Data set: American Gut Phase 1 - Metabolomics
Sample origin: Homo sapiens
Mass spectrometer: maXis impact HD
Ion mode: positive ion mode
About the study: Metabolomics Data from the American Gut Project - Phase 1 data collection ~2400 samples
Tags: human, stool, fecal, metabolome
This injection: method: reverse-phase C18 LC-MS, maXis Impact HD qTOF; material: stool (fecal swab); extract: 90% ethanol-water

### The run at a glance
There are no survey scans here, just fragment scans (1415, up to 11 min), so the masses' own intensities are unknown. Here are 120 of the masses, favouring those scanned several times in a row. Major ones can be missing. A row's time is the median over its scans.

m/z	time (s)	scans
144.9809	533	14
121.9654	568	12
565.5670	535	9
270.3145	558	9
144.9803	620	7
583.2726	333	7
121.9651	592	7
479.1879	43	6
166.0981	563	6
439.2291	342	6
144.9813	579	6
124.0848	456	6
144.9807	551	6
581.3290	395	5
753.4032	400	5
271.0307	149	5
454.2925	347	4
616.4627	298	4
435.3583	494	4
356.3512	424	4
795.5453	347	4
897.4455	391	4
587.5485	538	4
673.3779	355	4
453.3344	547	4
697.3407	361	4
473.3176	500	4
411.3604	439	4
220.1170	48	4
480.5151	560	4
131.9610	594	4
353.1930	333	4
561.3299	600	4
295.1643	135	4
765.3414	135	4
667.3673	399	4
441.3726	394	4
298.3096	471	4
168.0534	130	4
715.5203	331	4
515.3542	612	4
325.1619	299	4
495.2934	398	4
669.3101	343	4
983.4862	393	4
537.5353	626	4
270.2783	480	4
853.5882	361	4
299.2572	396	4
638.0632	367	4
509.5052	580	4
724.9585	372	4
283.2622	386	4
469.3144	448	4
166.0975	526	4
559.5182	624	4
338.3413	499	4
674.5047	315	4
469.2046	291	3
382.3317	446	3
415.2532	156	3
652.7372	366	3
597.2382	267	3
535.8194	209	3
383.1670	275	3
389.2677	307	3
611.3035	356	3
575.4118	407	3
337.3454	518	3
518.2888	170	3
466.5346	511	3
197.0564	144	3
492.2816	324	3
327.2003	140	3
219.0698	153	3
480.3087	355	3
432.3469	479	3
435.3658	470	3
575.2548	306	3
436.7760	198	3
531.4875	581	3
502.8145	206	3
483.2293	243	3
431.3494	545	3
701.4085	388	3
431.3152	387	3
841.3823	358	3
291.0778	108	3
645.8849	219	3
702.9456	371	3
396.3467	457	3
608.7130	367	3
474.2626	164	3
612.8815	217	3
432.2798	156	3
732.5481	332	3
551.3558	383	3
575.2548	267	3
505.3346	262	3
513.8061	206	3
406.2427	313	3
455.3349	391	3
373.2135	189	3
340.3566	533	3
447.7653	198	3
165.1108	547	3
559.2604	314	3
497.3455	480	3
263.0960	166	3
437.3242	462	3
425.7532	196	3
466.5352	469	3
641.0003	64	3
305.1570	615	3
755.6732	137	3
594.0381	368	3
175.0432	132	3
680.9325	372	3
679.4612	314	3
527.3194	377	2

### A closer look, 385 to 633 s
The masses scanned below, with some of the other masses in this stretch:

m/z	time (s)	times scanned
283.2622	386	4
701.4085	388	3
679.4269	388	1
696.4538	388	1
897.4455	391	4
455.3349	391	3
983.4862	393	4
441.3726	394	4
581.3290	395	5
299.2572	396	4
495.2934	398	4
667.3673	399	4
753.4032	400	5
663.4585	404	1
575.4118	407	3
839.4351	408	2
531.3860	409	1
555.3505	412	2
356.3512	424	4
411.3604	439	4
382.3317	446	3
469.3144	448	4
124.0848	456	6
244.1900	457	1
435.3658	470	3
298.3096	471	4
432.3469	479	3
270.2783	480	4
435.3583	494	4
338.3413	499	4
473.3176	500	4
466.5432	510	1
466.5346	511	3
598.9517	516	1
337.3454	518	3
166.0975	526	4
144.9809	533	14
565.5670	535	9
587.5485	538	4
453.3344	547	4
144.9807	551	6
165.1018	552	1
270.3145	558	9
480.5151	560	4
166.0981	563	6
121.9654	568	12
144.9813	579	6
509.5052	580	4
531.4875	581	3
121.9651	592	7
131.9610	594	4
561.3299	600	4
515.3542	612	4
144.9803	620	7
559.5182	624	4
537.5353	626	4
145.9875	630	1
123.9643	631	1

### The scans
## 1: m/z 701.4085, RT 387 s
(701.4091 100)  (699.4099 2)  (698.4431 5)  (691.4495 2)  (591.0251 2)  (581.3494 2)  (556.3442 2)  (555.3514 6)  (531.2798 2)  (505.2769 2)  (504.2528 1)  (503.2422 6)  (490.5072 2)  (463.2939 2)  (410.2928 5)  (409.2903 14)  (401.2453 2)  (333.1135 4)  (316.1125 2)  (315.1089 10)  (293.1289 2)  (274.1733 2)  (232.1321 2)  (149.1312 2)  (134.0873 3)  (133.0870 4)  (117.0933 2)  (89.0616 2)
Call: Ion formula probably C34H62NaO13+. A better scan would help confirm this.

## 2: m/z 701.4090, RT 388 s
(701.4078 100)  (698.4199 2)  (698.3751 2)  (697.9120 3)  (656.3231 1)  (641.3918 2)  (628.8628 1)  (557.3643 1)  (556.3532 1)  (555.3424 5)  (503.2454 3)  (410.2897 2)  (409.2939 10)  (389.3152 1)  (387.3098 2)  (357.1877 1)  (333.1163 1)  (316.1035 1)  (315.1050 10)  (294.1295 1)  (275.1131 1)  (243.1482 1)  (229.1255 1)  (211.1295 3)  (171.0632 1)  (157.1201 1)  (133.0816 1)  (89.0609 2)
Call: Ion formula probably C34H62NaO13+. Confidence 0.82.
Assigned peaks: 701.4078 precursor; 641.3918 C34H57O11+; 387.3098 C22H43O5+; 357.1877 C16H30NaO7+; 275.1131 C12H19O7+; 211.1295 C10H20NaO3+; 171.0632 C6H12NaO4+
Possible structures for C34H62O13 [M+Na]+ (probability): CCCCCCCCC(CC(=O)O)OC(=O)CC(CCCCCCCC)OC1OC(C)C(O)C(O)C1OC1OC(C)C(O)C(O)C1O (0.14); CCCCCCCCCC(CC(=O)O)OC(=O)CC(CCCCCCC)OC1OC(C)C(O)C(O)C1OC1OC(C)C(O)C(O)C1O (0.08); CCCCCCCC(C)(CC(=O)O)OC(=O)CC(C)(CCCCCCC)OC1OC(C)C(O)C(O)C1OC1OC(C)C(O)C(O)C1O (0.08); CCCCCCCCCC(CC(=O)O)OC(=O)CC(CCCCCCC)OC1OC(C)C(O)C(OC2OC(C)C(O)C(O)C2O)C1O (0.05); CCCCCCCC(CC(=O)OCC)OC(=O)CC(CCCCCCC)OC1OC(C)C(O)C(O)C1OC1OC(C)C(O)C(O)C1O (in silico) (0.03); something else (0.62)

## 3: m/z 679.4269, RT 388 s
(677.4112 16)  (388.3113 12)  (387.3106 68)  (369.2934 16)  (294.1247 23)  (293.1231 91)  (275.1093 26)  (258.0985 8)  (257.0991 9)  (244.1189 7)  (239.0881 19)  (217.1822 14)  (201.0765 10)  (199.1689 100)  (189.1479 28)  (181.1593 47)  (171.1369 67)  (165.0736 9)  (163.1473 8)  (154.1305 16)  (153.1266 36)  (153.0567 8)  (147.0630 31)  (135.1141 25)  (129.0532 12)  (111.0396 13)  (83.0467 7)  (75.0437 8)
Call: [M+H]+ of C34H62O13; a weak lead is CCCCCCCCCC(CC(=O)OC(CCCCCCC)CC(=O)O)OC1OC(C)C(O)C(O)C1OC1OC(C)C(O)C(O)C1O or something close to it. Confidence 0.52. Likely class: Fatty Acyls.
Assigned peaks: 387.3106 C22H43O5+; 293.1231 C12H21O8+; 201.0765 C9H13O5+; 199.1689 C12H23O2+; 189.1479 C10H21O3+; 181.1593 C12H21O+; 171.1369 C10H19O2+; 163.1473 C12H19+; 153.1266 C10H17O+; 75.0437 C3H7O2+
Possible structures for C34H62O13 [M+H]+ (probability): CCCCCCCCCC(CC(=O)OC(CCCCCCC)CC(=O)O)OC1OC(C)C(O)C(O)C1OC1OC(C)C(O)C(O)C1O (0.18); CCCCCCCCCC(CC(=O)O)OC(=O)CC(CCCCCCC)OC1OC(C)C(O)C(O)C1OC1OC(C)C(O)C(O)C1O (0.14); something else (0.68)

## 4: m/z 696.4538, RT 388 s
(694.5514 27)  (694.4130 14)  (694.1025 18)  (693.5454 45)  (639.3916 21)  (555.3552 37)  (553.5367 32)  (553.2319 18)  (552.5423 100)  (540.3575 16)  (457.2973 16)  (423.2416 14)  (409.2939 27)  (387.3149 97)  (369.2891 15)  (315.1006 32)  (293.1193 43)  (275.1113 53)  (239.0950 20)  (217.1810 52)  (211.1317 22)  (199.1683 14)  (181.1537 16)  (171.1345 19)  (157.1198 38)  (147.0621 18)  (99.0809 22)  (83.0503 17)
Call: Appears at about the same time as scan 3, and the two masses fit one molecule, C34H62O13, as [M+H]+ there and [M+NH4]+ here. So this ion is probably C34H66NO13+.

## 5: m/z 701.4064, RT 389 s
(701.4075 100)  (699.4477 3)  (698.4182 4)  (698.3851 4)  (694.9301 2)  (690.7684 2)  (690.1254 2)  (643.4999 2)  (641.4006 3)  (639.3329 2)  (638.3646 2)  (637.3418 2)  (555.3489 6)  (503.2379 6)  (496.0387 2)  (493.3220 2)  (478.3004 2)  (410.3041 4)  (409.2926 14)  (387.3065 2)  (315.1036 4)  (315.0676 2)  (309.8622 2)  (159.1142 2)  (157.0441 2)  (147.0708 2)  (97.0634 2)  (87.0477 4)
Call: Comes out with scan 3, and together they fit one molecule, C34H62O13, as [M+H]+ there and [M+Na]+ here. The ion is then C34H62NaO13+.

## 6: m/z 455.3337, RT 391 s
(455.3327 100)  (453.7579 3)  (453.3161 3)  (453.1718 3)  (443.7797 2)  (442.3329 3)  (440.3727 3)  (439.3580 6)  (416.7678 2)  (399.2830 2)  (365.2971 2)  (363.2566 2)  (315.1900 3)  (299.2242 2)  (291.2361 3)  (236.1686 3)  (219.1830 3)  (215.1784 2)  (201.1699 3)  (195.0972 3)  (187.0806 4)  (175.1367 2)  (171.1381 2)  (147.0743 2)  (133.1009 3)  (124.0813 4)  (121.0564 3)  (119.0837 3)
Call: By mass alone: 171.1381 C10H19O2+, 133.1009 C10H13+. Formula: undetermined. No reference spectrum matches.

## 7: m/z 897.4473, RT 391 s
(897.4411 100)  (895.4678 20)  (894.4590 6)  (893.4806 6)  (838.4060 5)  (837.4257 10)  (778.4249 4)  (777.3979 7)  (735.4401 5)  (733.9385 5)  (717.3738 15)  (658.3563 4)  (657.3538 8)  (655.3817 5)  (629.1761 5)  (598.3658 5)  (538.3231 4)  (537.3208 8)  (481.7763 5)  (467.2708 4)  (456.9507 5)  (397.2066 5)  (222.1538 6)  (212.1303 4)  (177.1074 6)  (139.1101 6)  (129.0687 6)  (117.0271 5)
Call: Ion formula probably C43H70NaO18+. A better scan would help confirm this.

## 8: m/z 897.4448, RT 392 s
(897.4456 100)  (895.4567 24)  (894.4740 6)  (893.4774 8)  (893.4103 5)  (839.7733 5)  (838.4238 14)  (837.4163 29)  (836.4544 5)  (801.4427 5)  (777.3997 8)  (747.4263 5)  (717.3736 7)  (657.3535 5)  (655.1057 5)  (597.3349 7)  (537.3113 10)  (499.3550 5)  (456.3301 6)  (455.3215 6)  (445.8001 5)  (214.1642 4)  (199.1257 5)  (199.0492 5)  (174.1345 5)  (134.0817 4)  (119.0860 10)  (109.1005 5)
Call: Ion formula probably C43H70NaO18+. A better scan would help confirm this.

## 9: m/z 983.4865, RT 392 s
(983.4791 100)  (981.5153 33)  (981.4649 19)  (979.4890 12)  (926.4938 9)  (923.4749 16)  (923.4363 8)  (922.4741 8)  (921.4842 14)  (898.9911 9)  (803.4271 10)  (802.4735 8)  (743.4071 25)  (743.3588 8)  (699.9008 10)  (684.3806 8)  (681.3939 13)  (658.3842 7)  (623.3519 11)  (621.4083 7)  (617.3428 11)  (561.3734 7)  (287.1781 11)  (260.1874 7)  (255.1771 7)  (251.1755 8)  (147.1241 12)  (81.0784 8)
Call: Ion formula probably C47H76NaO20+. A better scan would help confirm this.

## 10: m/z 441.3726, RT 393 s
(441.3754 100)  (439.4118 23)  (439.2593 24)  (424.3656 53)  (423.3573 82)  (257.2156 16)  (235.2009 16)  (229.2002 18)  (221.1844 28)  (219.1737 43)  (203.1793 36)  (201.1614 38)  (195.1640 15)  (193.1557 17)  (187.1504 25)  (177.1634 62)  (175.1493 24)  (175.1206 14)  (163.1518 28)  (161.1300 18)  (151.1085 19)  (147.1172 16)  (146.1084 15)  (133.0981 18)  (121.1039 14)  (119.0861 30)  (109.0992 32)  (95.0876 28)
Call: By mass alone: 147.1172 C11H15+, 119.0861 C9H11+. Formula: undetermined. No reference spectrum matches.

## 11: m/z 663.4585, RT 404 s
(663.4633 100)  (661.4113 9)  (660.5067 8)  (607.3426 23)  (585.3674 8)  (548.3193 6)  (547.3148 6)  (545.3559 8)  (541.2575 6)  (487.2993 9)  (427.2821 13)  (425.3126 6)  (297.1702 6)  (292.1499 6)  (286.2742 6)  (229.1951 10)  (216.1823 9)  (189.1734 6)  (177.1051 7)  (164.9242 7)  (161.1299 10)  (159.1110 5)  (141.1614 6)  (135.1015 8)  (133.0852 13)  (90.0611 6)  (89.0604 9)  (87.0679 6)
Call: By mass alone: 135.1015 C6H15O3+, 89.0604 C4H9O2+. Formula: undetermined. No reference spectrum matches.

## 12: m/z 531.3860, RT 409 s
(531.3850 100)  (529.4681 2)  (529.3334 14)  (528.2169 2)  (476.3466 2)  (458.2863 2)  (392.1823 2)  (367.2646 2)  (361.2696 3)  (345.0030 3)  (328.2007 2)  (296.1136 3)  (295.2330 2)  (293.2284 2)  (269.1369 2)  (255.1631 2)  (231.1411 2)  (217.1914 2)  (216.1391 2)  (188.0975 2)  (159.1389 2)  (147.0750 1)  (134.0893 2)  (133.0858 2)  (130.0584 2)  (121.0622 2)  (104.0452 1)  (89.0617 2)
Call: Ion formula probably C27H56NaO8+. Another ion of the same compound would help confirm this.

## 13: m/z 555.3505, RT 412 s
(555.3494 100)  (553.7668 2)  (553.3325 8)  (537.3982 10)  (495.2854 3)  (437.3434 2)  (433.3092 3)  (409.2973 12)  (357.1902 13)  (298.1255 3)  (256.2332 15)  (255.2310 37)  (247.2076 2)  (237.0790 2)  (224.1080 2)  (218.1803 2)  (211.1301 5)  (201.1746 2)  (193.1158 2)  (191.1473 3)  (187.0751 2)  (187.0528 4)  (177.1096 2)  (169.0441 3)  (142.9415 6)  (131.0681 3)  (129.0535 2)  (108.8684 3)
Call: Likely formula C28H52O9 ([M+Na]+, ion C28H52NaO9+). Confidence 0.85. Likely class: Fatty Acyls. A better scan would help confirm this.
Assigned peaks: 555.3494 precursor; 357.1902 C18H29O7+; 255.2310 C16H31O2+; 211.1301 C10H20NaO3+; 187.0751 C12H11O2+; 129.0535 C6H9O3+
Possible structures for C28H52O9 [M+Na]+ (probability): CCCCCCCCCC(CC(=O)O)OC(=O)CC(CCCCCCC)OC1OC(C)C(O)C(O)C1O (0.11); CCCCCCCCCC(CC(=O)OC(CCCCCCC)CC(=O)O)OC1OC(C)C(O)C(O)C1O (0.07); something else (0.82)

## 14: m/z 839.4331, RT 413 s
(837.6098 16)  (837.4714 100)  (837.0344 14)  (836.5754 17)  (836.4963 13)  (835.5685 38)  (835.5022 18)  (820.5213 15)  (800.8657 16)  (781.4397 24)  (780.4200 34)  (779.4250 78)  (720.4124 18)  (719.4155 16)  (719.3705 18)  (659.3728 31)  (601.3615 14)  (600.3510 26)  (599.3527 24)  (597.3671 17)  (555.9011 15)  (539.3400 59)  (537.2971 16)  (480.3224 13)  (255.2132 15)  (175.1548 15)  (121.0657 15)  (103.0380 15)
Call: By mass alone: 103.0380 C4H7O3+. Formula: undetermined. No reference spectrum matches.

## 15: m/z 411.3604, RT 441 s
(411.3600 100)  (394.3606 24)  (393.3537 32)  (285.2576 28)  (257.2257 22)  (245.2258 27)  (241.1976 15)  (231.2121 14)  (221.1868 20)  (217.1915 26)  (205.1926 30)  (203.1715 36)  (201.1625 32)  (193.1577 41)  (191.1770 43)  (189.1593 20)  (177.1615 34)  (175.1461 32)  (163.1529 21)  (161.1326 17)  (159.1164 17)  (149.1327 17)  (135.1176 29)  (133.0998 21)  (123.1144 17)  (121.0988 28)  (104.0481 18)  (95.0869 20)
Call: Ion formula probably C29H47O+.

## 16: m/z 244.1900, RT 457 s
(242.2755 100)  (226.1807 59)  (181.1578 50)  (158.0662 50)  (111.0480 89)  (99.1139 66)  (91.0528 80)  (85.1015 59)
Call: Ion formula probably C13H26NO3+.

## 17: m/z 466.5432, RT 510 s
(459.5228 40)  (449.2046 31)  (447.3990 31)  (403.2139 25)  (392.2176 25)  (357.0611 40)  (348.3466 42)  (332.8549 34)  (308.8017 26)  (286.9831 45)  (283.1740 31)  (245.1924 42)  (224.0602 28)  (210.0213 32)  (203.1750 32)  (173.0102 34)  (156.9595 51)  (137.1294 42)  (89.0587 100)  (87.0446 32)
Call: By mass alone: 89.0587 C4H9O2+, 87.0446 C4H7O2+. Formula: undetermined. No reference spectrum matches.

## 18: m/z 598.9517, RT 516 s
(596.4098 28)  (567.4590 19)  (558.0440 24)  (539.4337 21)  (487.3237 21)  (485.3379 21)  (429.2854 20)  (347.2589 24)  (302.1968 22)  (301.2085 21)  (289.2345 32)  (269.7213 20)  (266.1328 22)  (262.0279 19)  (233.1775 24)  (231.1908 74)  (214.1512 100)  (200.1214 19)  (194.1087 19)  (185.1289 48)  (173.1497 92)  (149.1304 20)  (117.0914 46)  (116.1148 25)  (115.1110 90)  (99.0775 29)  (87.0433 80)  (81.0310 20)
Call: By mass alone: 117.0914 C6H13O2+, 87.0433 C4H7O2+. Formula: undetermined. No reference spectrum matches.

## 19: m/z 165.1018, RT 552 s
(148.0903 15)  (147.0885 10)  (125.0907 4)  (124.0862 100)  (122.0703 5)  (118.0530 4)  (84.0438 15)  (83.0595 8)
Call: By mass alone: 124.0862 C6H10N3+, 84.0438 C4H6NO+, 83.0595 C4H7N2+. Formula: undetermined. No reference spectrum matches.

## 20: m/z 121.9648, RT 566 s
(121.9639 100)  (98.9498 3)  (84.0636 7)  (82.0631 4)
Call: Likely inorganic or metal-containing ion. A better scan would help confirm this. Confidence 0.52.

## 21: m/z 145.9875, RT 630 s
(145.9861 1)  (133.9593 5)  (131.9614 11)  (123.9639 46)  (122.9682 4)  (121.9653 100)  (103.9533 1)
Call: Likely inorganic or metal-containing ion. Confidence 0.80.

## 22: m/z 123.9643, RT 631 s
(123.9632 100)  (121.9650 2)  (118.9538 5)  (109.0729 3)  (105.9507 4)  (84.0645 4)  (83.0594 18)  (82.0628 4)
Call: Likely inorganic or metal-containing ion. A better scan would help confirm this. Confidence 0.66.

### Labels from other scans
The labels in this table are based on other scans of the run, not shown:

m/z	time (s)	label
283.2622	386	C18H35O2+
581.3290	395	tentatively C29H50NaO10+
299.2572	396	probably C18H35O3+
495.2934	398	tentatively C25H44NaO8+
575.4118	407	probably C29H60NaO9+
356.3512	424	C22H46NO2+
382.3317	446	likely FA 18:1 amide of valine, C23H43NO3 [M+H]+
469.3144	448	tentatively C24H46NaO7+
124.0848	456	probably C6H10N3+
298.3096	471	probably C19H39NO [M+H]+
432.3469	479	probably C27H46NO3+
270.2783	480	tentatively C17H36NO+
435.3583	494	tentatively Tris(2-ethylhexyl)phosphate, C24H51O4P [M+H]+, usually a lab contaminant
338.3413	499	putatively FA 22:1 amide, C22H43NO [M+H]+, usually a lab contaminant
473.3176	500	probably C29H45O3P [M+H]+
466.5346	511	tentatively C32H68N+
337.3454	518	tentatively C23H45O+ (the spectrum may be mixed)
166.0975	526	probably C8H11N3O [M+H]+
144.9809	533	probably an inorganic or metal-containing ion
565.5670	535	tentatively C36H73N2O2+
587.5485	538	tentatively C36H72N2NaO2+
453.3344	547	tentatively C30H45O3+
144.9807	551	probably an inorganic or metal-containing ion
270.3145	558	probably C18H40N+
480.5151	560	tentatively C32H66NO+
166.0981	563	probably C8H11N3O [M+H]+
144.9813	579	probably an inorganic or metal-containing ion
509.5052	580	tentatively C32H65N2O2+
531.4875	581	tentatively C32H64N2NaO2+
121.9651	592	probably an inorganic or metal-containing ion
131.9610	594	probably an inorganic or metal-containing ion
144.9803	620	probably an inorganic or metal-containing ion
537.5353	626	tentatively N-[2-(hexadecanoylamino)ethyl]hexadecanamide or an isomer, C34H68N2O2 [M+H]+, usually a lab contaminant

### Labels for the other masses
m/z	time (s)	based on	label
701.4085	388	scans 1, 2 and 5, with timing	probably [M+Na]+ of the molecule that gives 679.4269 (C34H62O13)
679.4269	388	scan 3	tentatively CCCCCCCCCC(CC(=O)OC(CCCCCCC)CC(=O)O)OC1OC(C)C(O)C(O)C1OC1OC(C)C(O)C(O)C1O or an isomer, C34H62O13 [M+H]+
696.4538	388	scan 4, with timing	probably [M+NH4]+ of the molecule that gives 679.4269 (C34H62O13)
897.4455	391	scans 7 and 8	tentatively C43H70NaO18+
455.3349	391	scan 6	not assigned
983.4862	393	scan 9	tentatively C47H76NaO20+
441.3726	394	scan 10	not assigned
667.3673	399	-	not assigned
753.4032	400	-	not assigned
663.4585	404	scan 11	not assigned
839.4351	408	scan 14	not assigned
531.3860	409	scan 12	tentatively C27H56NaO8+
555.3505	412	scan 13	probably C28H52O9 [M+Na]+
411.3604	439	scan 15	tentatively C29H47O+
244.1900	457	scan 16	tentatively C13H26NO3+
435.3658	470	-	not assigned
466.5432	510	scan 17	not assigned
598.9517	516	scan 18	not assigned
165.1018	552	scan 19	not assigned
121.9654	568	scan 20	probably an inorganic or metal-containing ion
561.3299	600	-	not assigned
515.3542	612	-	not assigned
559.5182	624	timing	probably [M+Na]+ of the molecule that gives 537.5353 (tentatively N-[2-(hexadecanoylamino)ethyl]hexadecanamide or an isomer), usually a lab contaminant
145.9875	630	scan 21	probably an inorganic or metal-containing ion
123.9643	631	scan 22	probably an inorganic or metal-containing ion

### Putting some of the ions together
- At 388 s, 3 masses probably come from one molecule, tentatively CCCCCCCCCC(CC(=O)OC(CCCCCCC)CC(=O)O)OC1OC(C)C(O)C(O)C1OC1OC(C)C(O)C(O)C1O or an isomer (C34H62O13): 679.4269 [M+H]+, 701.4085 [M+Na]+ and 696.4538 [M+NH4]+.
- At 626 s, 2 masses probably come from one molecule, tentatively N-[2-(hexadecanoylamino)ethyl]hexadecanamide or an isomer (C34H68N2O2), usually a lab contaminant: 537.5353 [M+H]+ and 559.5182 [M+Na]+.